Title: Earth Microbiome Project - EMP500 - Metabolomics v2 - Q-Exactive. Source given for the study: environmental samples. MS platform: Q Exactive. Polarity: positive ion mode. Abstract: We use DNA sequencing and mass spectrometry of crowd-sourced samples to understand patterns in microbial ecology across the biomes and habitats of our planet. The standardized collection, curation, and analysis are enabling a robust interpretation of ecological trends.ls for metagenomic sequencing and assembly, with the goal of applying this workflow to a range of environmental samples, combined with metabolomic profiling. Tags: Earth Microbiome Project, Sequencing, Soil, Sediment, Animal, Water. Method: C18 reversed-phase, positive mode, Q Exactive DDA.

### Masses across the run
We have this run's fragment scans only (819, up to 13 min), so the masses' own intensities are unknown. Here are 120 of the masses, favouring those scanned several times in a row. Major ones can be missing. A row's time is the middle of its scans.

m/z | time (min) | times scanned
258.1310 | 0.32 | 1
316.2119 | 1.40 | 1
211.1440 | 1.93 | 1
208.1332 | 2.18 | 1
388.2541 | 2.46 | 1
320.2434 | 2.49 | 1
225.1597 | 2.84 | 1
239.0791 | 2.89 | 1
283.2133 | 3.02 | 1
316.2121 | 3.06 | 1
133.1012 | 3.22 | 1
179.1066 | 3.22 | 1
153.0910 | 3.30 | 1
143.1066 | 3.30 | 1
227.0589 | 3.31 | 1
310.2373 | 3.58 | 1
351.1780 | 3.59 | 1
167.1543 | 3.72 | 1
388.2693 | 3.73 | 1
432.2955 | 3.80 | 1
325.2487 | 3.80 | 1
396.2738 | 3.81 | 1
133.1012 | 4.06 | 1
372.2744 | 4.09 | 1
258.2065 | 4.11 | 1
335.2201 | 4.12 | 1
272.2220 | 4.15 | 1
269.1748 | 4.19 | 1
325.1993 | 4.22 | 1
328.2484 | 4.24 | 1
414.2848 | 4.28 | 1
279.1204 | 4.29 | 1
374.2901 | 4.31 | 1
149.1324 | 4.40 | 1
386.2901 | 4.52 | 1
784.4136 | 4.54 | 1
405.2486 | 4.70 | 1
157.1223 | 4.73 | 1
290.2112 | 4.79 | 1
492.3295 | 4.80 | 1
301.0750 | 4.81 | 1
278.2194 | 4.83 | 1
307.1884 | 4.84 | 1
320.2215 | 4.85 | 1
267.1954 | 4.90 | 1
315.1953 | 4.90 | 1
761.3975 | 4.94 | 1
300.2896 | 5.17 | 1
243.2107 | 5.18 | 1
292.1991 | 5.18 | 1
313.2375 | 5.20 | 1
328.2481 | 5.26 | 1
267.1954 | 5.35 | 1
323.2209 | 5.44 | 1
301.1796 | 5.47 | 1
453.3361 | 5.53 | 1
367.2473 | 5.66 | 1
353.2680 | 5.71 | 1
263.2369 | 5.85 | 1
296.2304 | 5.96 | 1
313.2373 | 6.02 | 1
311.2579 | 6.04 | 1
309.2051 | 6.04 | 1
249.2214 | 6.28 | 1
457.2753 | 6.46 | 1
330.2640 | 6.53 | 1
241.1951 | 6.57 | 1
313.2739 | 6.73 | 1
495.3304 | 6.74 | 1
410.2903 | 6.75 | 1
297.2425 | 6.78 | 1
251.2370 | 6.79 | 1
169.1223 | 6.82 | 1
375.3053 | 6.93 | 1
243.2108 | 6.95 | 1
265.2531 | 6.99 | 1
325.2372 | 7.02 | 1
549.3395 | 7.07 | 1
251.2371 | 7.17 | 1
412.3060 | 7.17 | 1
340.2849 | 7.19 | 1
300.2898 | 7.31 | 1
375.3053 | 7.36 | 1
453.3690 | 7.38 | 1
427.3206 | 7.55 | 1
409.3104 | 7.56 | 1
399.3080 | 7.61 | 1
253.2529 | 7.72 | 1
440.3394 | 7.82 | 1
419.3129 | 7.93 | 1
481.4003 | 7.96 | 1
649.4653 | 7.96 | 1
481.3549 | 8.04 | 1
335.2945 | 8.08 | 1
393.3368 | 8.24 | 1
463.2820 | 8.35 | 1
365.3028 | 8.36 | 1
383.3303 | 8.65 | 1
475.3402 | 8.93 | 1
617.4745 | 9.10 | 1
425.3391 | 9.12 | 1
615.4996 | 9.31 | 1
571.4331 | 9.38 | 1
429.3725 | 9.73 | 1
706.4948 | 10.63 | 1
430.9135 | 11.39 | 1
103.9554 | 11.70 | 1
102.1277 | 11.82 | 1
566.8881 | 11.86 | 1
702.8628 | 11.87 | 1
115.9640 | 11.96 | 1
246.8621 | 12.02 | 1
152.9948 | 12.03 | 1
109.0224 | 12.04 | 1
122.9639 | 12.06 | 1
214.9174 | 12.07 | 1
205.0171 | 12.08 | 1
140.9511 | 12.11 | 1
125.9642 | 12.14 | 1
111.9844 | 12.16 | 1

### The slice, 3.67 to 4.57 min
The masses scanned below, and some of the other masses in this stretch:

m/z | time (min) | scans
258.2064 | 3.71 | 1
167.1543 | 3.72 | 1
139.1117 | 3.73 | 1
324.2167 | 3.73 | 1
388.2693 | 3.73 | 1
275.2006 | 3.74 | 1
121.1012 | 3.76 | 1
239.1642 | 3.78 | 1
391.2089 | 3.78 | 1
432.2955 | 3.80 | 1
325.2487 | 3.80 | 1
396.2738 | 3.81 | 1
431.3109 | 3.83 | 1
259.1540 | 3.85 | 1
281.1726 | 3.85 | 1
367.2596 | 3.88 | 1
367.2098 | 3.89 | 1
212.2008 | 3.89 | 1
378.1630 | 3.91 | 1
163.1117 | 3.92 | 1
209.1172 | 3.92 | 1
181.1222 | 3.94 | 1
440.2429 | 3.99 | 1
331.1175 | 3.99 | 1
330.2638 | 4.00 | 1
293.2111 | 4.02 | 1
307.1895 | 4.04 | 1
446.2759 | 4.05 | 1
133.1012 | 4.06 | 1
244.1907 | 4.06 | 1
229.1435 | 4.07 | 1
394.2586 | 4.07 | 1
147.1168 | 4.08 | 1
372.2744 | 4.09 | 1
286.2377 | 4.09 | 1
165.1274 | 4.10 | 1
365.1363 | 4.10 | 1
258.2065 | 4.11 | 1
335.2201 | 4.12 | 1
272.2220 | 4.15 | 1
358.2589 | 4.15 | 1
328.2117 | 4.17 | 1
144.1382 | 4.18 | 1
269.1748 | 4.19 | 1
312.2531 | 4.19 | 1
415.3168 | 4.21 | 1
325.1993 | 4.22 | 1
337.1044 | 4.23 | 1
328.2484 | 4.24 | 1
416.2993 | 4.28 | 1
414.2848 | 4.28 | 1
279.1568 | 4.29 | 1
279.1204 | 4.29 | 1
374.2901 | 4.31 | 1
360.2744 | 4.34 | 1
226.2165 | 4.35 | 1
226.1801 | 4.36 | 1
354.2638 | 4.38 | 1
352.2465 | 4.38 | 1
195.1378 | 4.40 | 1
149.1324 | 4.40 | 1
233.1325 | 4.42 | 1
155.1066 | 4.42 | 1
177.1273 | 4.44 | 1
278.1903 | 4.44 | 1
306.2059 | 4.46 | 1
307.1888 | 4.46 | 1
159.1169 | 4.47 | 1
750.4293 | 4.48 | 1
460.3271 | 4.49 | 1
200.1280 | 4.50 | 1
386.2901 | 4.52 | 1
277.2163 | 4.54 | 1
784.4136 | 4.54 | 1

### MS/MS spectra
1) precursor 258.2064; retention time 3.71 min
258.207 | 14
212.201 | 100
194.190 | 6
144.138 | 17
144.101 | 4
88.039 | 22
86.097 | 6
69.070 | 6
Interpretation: C14H28NO3+; most likely C14H27NO3 as [M+H]+. No structure assigned. Estimated probability 0.95. Class: Carboxylic acids and derivatives.
Peaks: 69.070 C5H9+; 86.097 C5H12N+; 88.039 C3H6NO2+; 144.101 C7H14NO2+; 144.138 C8H18NO+; 194.190 C13H24N+; 212.201 C13H26NO+; 258.207 C14H28NO3+ precursor

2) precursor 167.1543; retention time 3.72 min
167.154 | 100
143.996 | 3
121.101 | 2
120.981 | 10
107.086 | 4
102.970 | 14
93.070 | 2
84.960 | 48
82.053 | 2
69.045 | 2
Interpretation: Tentative composition C10H19N2+. The call may need more than this one scan.

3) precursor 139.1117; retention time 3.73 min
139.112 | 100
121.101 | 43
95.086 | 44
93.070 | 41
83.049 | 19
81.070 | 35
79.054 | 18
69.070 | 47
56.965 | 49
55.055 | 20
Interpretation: Composition C9H15O+; not identified further. Estimated probability 1.00.
Peaks: 55.055 C4H7+; 69.070 C5H9+; 79.054 C6H7+; 81.070 C6H9+; 83.049 C5H7O+; 93.070 C7H9+; 95.086 C7H11+; 139.112 C9H15O+ precursor

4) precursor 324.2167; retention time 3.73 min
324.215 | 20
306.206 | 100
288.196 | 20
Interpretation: C18H30NO4+; most likely C18H29NO4 as [M+H]+. No structure assigned. Estimated probability 0.90.
Possible structures for C18H29NO4 [M+H]+ (probability): CCC(O)c1ccc(OCC(O)CN2CCCCC2)c(OC)c1: 0.13; none of these: 0.87
Peaks: 288.196 C18H26NO2+; 306.206 C18H28NO3+; 324.215 C18H30NO4+ precursor

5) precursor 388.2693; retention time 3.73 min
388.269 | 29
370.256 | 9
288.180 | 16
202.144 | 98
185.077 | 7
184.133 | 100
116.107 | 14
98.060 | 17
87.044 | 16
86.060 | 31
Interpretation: Tentative composition C20H38NO6+. Estimated probability 0.76.
Peaks: 86.060 C4H8NO+; 87.044 C4H7O2+; 98.060 C5H8NO+; 116.107 C6H14NO+; 184.133 C10H18NO2+; 202.144 C10H20NO3+; 288.180 C14H26NO5+; 388.269 C20H38NO6+ precursor

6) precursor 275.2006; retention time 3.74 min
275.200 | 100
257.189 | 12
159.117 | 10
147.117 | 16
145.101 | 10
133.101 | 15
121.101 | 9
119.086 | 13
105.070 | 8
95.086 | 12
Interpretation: Composition C18H27O2+; not identified further. Estimated probability 1.00. Class: Fatty Acyls.
Peaks: 95.086 C7H11+; 105.070 C8H9+; 119.086 C9H11+; 145.101 C11H13+; 147.117 C11H15+; 159.117 C12H15+; 257.189 C18H25O+; 275.200 C18H27O2+ precursor

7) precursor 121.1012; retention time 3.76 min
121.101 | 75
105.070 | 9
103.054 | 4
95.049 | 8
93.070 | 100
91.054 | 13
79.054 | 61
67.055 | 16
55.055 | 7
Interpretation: Composition C9H13+; not identified further. Estimated probability 1.00.
Peaks: 55.055 C4H7+; 67.055 C5H7+; 79.054 C6H7+; 91.054 C7H7+; 93.070 C7H9+; 105.070 C8H9+

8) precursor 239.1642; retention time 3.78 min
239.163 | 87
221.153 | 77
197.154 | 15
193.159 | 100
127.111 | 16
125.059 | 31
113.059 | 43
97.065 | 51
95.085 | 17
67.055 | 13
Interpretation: Composition C14H23O3+; not identified further. Estimated probability 1.00.
Possible structures for C14H22O3 [M+H]+ (probability): 3,4-Dimethyl-5-pentyl-2-furanpropanoic acid, CCCCCc1oc(CCC(=O)O)c(C)c1C: 0.07; none of these: 0.93
Peaks: 67.055 C5H7+; 95.085 C7H11+; 97.065 C6H9O+; 113.059 C6H9O2+; 125.059 C7H9O2+; 127.111 C8H15O+; 193.159 C13H21O+; 197.154 C12H21O2+; 221.153 C14H21O2+; 239.163 C14H23O3+ precursor

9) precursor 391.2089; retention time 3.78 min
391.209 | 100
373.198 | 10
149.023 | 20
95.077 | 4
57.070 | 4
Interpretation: Composition C20H32NaO6+; not identified further. Estimated probability 0.98.
Peaks: 57.070 C4H9+; 149.023 C8H5O3+; 373.198 C20H30NaO5+; 391.209 C20H32NaO6+ precursor

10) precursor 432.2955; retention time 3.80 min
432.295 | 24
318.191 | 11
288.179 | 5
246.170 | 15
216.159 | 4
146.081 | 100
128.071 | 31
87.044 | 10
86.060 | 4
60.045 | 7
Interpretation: Tentative composition C22H42NO7+. Estimated probability 0.66.
Peaks: 60.045 C2H6NO+; 86.060 C4H8NO+; 87.044 C4H7O2+; 128.071 C6H10NO2+; 146.081 C6H12NO3+; 216.159 C11H22NO3+; 246.170 C12H24NO4+; 318.191 C15H28NO6+; 432.295 C22H42NO7+ precursor

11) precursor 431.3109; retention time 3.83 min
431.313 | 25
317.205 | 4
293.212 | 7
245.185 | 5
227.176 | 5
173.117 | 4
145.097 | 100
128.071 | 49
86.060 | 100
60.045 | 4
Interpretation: Tentative formulas, best first: C22H43N2O6+ 0.69. The first would be C22H42N2O6 as [M+H]+. If C22H43N2O6+: fragment formulas: 245.185 C12H25N2O3+, 227.176 C12H23N2O2+, 145.097 C6H13N2O2+, 128.071 C6H10NO2+, 86.060 C4H8NO+. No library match.

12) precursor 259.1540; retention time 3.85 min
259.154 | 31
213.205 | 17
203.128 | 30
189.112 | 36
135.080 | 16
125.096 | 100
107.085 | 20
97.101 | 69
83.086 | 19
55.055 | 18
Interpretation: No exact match. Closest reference: Diethyl 2-methyl-3-oxosuccinate, CCOC(=O)C(=O)C(C)C(=O)OCC ([M+H]+ 203.0914), shifted by +56.0626 (+C4H8). That gives C13H22O5 ([M+H]+). The link is tentative.
Peaks: 55.055 C4H7+; 83.086 C6H11+; 97.101 C7H13+; 107.085 C8H11+; 125.096 C8H13O+; 135.080 C9H11O+; 203.128 C10H19O4+; 259.154 C13H23O5+ precursor

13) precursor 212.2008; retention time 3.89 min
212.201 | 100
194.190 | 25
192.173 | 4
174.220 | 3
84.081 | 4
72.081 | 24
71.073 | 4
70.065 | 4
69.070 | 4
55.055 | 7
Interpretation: C13H26NO+; most likely C13H25NO as [M+H]+. No structure assigned. Estimated probability 0.78.
Peaks: 55.055 C4H7+; 69.070 C5H9+; 70.065 C4H8N+; 72.081 C4H10N+; 84.081 C5H10N+; 194.190 C13H24N+; 212.201 C13H26NO+ precursor

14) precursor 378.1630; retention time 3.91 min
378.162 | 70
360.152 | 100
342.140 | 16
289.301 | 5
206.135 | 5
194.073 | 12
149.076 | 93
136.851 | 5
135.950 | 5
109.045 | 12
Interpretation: Tentative: Reduced haloperidol (C21H25ClFNO2, [M+H]+), OC(CCCN1CCC(O)(c2ccc(Cl)cc2)CC1)c1ccc(F)cc1, or a close isomer.
Peaks: 109.045 C7H6F+; 149.076 C10H10F+; 194.073 C11H13ClN+; 206.135 C13H17FN+; 360.152 C21H24ClFNO+; 378.162 C21H26ClFNO2+ precursor

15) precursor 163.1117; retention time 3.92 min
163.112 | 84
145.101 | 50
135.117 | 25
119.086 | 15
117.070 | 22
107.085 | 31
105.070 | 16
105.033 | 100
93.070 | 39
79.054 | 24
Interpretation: Composition C11H15O+; not identified further. Estimated probability 1.00.
Peaks: 79.054 C6H7+; 93.070 C7H9+; 105.033 C7H5O+; 105.070 C8H9+; 107.085 C8H11+; 117.070 C9H9+; 119.086 C9H11+; 145.101 C11H13+; 163.112 C11H15O+ precursor

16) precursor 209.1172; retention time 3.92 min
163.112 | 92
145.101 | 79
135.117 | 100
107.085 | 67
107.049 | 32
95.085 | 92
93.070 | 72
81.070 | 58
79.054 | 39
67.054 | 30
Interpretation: Level 3: related to the [M+H]+ ion of Dihydroactinidiolide, CC1(C)CCCC2(C)OC(=O)C=C12, with +CO (+27.9949 Da). Formula C12H16O3, [M+H]+. The link is tentative.
Peaks: 67.054 C5H7+; 79.054 C6H7+; 81.070 C6H9+; 93.070 C7H9+; 95.085 C7H11+; 107.049 C7H7O+; 107.085 C8H11+; 145.101 C11H13+; 163.112 C11H15O+

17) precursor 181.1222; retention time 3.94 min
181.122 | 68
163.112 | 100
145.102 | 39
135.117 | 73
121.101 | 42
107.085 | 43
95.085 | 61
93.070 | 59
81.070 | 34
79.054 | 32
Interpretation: C11H17O2+; most likely C11H16O2 as [M+H]+. No structure assigned. Estimated probability 0.90.
Peaks: 79.054 C6H7+; 81.070 C6H9+; 93.070 C7H9+; 95.085 C7H11+; 107.085 C8H11+; 145.102 C11H13+; 163.112 C11H15O+; 181.122 C11H17O2+ precursor

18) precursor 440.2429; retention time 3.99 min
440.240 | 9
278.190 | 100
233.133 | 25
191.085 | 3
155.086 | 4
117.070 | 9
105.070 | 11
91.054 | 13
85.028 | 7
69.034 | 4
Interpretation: Composition C26H34NO5+; not identified further. Estimated probability 0.90.
Peaks: 85.028 C4H5O2+; 91.054 C7H7+; 105.070 C8H9+; 117.070 C9H9+; 233.133 C18H17+; 278.190 C20H24N+; 440.240 C26H34NO5+ precursor

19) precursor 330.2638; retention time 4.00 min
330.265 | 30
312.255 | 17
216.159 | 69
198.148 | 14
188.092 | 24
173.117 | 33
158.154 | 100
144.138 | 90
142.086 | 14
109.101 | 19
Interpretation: Composition C18H36NO4+; not identified further. Estimated probability 0.92.
Peaks: 109.101 C8H13+; 142.086 C7H12NO2+; 144.138 C8H18NO+; 158.154 C9H20NO+; 173.117 C9H17O3+; 188.092 C8H14NO4+; 198.148 C11H20NO2+; 216.159 C11H22NO3+; 330.265 C18H36NO4+ precursor

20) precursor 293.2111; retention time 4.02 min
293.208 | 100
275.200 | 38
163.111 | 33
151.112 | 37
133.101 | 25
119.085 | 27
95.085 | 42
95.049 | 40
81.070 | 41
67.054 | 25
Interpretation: [M+H-H2O]+ of FA 18:3;O2, C18H30O4; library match, given at the level the spectrum supports. Compound class: fatty acid.
Peaks: 67.054 C5H7+; 81.070 C6H9+; 95.049 C6H7O+; 95.085 C7H11+; 119.085 C9H11+; 163.111 C11H15O+; 275.200 C18H27O2+; 293.208 C18H29O3+ precursor

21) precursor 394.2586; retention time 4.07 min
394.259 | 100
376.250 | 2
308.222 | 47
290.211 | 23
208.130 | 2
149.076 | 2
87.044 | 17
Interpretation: Composition C22H36NO5+; not identified further. Estimated probability 0.94. Class: Carboxylic acids and derivatives.
Peaks: 87.044 C4H7O2+; 290.211 C18H28NO2+; 308.222 C18H30NO3+; 394.259 C22H36NO5+ precursor

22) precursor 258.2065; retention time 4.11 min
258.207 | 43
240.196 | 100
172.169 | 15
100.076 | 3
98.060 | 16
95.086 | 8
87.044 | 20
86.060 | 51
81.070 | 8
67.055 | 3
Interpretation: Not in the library, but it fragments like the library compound (CCCCCC(O)C=CCNCCCC(=O)O) offset by +14.0157 = +CH2. Formula C14H27NO3, [M+H]+. Treat the relationship as a lead only.
Peaks: 67.055 C5H7+; 81.070 C6H9+; 86.060 C4H8NO+; 87.044 C4H7O2+; 95.086 C7H11+; 98.060 C5H8NO+; 100.076 C5H10NO+; 240.196 C14H26NO2+; 258.207 C14H28NO3+ precursor

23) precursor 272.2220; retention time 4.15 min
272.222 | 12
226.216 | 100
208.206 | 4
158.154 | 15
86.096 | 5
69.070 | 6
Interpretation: C15H30NO3+; most likely C15H29NO3 as [M+H]+. No structure assigned. Estimated probability 0.97. Class: Carboxylic acids and derivatives.
Possible structures for C15H29NO3 [M+H]+ (probability): CCCCCCCC(=O)CNC(C(=O)O)C(C)CC (in silico): 0.13; none of these: 0.87
Peaks: 69.070 C5H9+; 86.096 C5H12N+; 158.154 C9H20NO+; 208.206 C14H26N+; 226.216 C14H28NO+; 272.222 C15H30NO3+ precursor

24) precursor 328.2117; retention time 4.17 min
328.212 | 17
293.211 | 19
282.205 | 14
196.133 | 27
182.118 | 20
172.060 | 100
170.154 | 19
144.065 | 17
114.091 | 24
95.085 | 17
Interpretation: Composition C17H30NO5+; not identified further. Estimated probability 0.95.
Peaks: 95.085 C7H11+; 114.091 C6H12NO+; 144.065 C6H10NO3+; 170.154 C10H20NO+; 172.060 C7H10NO4+; 182.118 C10H16NO2+; 196.133 C11H18NO2+; 328.212 C17H30NO5+ precursor

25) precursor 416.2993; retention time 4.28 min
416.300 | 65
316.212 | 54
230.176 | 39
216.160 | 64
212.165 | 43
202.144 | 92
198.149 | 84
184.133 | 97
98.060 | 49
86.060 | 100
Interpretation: Tentative composition C22H42NO6+. This scan alone may not settle the call. Estimated probability 0.56.
Peaks: 86.060 C4H8NO+; 98.060 C5H8NO+; 184.133 C10H18NO2+; 198.149 C11H20NO2+; 202.144 C10H20NO3+; 212.165 C12H22NO2+; 216.160 C11H22NO3+; 230.176 C12H24NO3+; 316.212 C16H30NO5+; 416.300 C22H42NO6+ precursor

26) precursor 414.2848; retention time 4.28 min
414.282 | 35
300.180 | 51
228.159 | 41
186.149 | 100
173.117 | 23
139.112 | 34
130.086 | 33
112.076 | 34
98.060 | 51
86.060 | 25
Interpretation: Tentative composition C22H40NO6+. Estimated probability 0.78.
Peaks: 86.060 C4H8NO+; 98.060 C5H8NO+; 112.076 C6H10NO+; 130.086 C6H12NO2+; 139.112 C9H15O+; 173.117 C9H17O3+; 186.149 C10H20NO2+; 228.159 C12H22NO3+; 300.180 C15H26NO5+; 414.282 C22H40NO6+ precursor

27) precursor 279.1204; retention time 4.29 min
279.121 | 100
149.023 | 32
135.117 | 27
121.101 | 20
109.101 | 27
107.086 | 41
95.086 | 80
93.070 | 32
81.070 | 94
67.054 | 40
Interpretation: Composition C13H20NaO5+; not identified further. This ion alone may not settle the call. Estimated probability 0.94.
Peaks: 67.054 C5H7+; 81.070 C6H9+; 93.070 C7H9+; 95.086 C7H11+; 107.086 C8H11+; 109.101 C8H13+; 149.023 C8H5O3+; 279.121 C13H20NaO5+ precursor

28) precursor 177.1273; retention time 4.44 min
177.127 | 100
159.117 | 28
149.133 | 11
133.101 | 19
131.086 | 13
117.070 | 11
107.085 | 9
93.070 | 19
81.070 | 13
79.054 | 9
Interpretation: Composition C12H17O+; not identified further. Estimated probability 1.00.
Peaks: 79.054 C6H7+; 81.070 C6H9+; 93.070 C7H9+; 107.085 C8H11+; 117.070 C9H9+; 131.086 C10H11+; 149.133 C11H17+; 159.117 C12H15+; 177.127 C12H17O+ precursor

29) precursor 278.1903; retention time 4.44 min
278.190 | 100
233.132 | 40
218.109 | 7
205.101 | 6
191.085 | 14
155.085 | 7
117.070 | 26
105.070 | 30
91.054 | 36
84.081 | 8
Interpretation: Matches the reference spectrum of Amitriptyline. Formula C20H23N, ion [M+H]+, structure CN(C)CCC=C1c2ccccc2CCc2ccccc21. Class: Benzenoids / Dibenzocycloheptenes.
Peaks: 84.081 C5H10N+; 91.054 C7H7+ benzyl/tropylium; 105.070 C8H9+; 117.070 C9H9+; 155.085 C12H11+; 191.085 C15H11+; 205.101 C16H13+ from *C=C1c2ccccc2CCc2ccccc21; 218.109 C17H14+•; 233.132 C18H17+; 278.190 C20H24N+ precursor

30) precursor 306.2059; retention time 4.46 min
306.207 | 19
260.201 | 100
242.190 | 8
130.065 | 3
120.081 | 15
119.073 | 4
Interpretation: Tentative composition C18H28NO3+. Estimated probability 0.59.
Possible structures for C18H27NO3 [M+H]+ (probability): CCCCCC(O)C=CCNC(Cc1ccccc1)C(=O)O: 0.19; none of these: 0.81
Peaks: 120.081 C8H10N+; 242.190 C17H24N+; 260.201 C17H26NO+; 306.207 C18H28NO3+ precursor

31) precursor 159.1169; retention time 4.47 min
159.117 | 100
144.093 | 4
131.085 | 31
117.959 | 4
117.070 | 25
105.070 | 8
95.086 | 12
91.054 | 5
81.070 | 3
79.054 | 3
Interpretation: Composition C12H15+; not identified further. Estimated probability 1.00.
Peaks: 79.054 C6H7+; 81.070 C6H9+; 91.054 C7H7+; 95.086 C7H11+; 105.070 C8H9+; 117.070 C9H9+; 131.085 C10H11+; 144.093 C11H12+•; 159.117 C12H15+ precursor

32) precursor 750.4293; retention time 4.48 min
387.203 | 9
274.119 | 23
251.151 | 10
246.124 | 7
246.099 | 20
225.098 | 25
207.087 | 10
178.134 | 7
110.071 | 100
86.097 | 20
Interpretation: Small ions: 110.071 C5H8N3+, 86.097 C5H12N+. No formula scored well. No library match.

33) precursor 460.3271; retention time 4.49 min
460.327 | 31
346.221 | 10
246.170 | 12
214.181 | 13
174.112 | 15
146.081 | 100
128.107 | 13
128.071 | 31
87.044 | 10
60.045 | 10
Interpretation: Tentative composition C24H46NO7+. This scan alone may not settle the call. Estimated probability 0.84.
Peaks: 60.045 C2H6NO+; 87.044 C4H7O2+; 128.071 C6H10NO2+; 128.107 C7H14NO+; 146.081 C6H12NO3+; 174.112 C8H16NO3+; 214.181 C12H24NO2+; 246.170 C12H24NO4+; 460.327 C24H46NO7+ precursor

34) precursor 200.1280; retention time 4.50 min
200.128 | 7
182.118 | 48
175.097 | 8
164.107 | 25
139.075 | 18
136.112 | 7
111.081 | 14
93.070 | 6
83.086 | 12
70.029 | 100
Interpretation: Composition C10H18NO3+; not identified further. Estimated probability 0.99.
Peaks: 70.029 C3H4NO+; 83.086 C6H11+; 93.070 C7H9+; 111.081 C7H11O+; 136.112 C9H14N+; 139.075 C8H11O2+; 164.107 C10H14NO+; 182.118 C10H16NO2+; 200.128 C10H18NO3+ precursor

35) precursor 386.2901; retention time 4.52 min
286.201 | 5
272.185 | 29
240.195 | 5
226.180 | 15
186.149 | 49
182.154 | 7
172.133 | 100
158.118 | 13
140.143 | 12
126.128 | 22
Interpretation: Composition C21H40NO5+; not identified further. Estimated probability 0.97. Class: Carboxylic acids and derivatives.
Peaks: 126.128 C8H16N+; 140.143 C9H18N+; 158.118 C8H16NO2+; 172.133 C9H18NO2+; 182.154 C11H20NO+; 186.149 C10H20NO2+; 226.180 C13H24NO2+; 240.195 C14H26NO2+; 272.185 C14H26NO4+; 286.201 C15H28NO4+

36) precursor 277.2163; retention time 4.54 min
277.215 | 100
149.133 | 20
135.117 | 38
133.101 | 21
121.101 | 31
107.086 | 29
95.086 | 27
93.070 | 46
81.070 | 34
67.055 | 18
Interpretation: Composition C18H29O2+; not identified further. Estimated probability 1.00.
Peaks: 67.055 C5H7+; 81.070 C6H9+; 93.070 C7H9+; 95.086 C7H11+; 107.086 C8H11+; 149.133 C11H17+; 277.215 C18H29O2+ precursor

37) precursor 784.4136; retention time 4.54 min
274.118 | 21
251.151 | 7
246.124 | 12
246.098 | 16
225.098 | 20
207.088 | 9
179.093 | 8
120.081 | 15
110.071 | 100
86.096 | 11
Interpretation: C41H54N9O7+; most likely C41H53N9O7 as [M+H]+. No structure assigned. Estimated probability 0.96. Class: Carboxylic acids and derivatives.
Peaks: 86.096 C5H12N+; 110.071 C5H8N3+; 120.081 C8H10N+; 179.093 C8H11N4O+; 207.088 C9H11N4O2+; 225.098 C9H13N4O3+; 246.098 C11H12N5O2+; 246.124 C13H16N3O2+; 251.151 C12H19N4O2+; 274.118 C14H16N3O3+

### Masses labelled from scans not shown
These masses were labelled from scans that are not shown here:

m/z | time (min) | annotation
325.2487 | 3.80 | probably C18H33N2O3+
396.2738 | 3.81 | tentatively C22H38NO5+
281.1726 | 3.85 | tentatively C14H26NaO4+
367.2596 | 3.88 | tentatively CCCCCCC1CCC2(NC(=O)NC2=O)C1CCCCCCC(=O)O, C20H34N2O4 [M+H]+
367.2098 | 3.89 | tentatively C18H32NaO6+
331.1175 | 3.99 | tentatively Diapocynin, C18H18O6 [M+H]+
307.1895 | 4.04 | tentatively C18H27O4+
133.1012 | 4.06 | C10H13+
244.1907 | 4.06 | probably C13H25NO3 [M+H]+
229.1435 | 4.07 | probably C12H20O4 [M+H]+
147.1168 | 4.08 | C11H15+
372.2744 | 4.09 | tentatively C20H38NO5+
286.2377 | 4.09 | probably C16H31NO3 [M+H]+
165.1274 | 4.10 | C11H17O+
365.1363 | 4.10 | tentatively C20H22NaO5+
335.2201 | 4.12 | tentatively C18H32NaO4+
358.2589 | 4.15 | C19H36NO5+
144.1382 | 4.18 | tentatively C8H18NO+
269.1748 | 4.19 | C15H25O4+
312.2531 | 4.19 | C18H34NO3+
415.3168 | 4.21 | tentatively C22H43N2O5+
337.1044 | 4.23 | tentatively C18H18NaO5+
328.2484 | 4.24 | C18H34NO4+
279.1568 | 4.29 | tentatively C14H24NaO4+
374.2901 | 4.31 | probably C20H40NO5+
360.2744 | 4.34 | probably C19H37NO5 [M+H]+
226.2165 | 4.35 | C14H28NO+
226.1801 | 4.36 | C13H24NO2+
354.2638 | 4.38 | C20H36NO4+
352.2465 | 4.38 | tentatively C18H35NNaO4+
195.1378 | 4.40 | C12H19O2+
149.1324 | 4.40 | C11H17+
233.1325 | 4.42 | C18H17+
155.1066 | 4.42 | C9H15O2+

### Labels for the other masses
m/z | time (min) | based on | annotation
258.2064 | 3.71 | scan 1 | probably C14H27NO3 [M+H]+
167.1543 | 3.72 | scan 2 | tentatively C10H19N2+
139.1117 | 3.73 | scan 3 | C9H15O+
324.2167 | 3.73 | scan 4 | probably C18H29NO4 [M+H]+
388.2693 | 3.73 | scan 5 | tentatively C20H38NO6+
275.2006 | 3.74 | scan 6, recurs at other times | C18H27O2+ (perhaps background, or a peak's tail)
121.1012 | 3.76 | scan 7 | C9H13+
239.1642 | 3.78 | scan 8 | C14H23O3+
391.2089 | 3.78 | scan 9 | C20H32NaO6+
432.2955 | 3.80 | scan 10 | tentatively C22H42NO7+
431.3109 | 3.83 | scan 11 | not assigned
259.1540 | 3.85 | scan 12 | probably C13H22O5 [M+H]+
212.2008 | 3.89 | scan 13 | probably C13H25NO [M+H]+
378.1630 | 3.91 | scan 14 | tentatively Reduced haloperidol or an isomer, C21H25ClFNO2 [M+H]+
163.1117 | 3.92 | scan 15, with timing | probably [M+H-H2O]+ of the molecule that gives 181.1222 (C11H16O2)
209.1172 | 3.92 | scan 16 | probably C12H16O3 [M+H]+
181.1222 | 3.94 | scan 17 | probably C11H16O2 [M+H]+
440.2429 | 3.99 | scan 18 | C26H34NO5+
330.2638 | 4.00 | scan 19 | C18H36NO4+
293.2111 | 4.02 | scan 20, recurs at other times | putatively FA 18:3;O2, C18H30O4 [M+H-H2O]+ (perhaps background, or a peak's tail)
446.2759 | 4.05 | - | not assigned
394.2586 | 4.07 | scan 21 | C22H36NO5+
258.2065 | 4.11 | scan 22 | probably C14H27NO3 [M+H]+
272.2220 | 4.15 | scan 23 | probably C15H29NO3 [M+H]+
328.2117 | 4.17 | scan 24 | C17H30NO5+
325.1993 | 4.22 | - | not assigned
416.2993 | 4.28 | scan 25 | tentatively C22H42NO6+
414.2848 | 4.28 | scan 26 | tentatively C22H40NO6+
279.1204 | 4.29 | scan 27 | probably C13H20NaO5+
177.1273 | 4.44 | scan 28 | C12H17O+
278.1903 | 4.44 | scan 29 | putatively Amitriptyline, C20H23N [M+H]+
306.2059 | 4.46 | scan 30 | tentatively C18H28NO3+
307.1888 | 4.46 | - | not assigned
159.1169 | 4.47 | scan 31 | C12H15+
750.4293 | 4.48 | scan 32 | not assigned
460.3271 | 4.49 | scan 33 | tentatively C24H46NO7+
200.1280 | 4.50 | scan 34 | C10H18NO3+
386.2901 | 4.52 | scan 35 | C21H40NO5+
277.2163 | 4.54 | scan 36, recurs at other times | C18H29O2+ (perhaps background, or a peak's tail)
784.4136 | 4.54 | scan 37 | probably C41H53N9O7 [M+H]+

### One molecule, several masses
- At 3.94 min, 2 masses probably come from one molecule, C11H16O2: 181.1222 [M+H]+ and 163.1117 [M+H-H2O]+.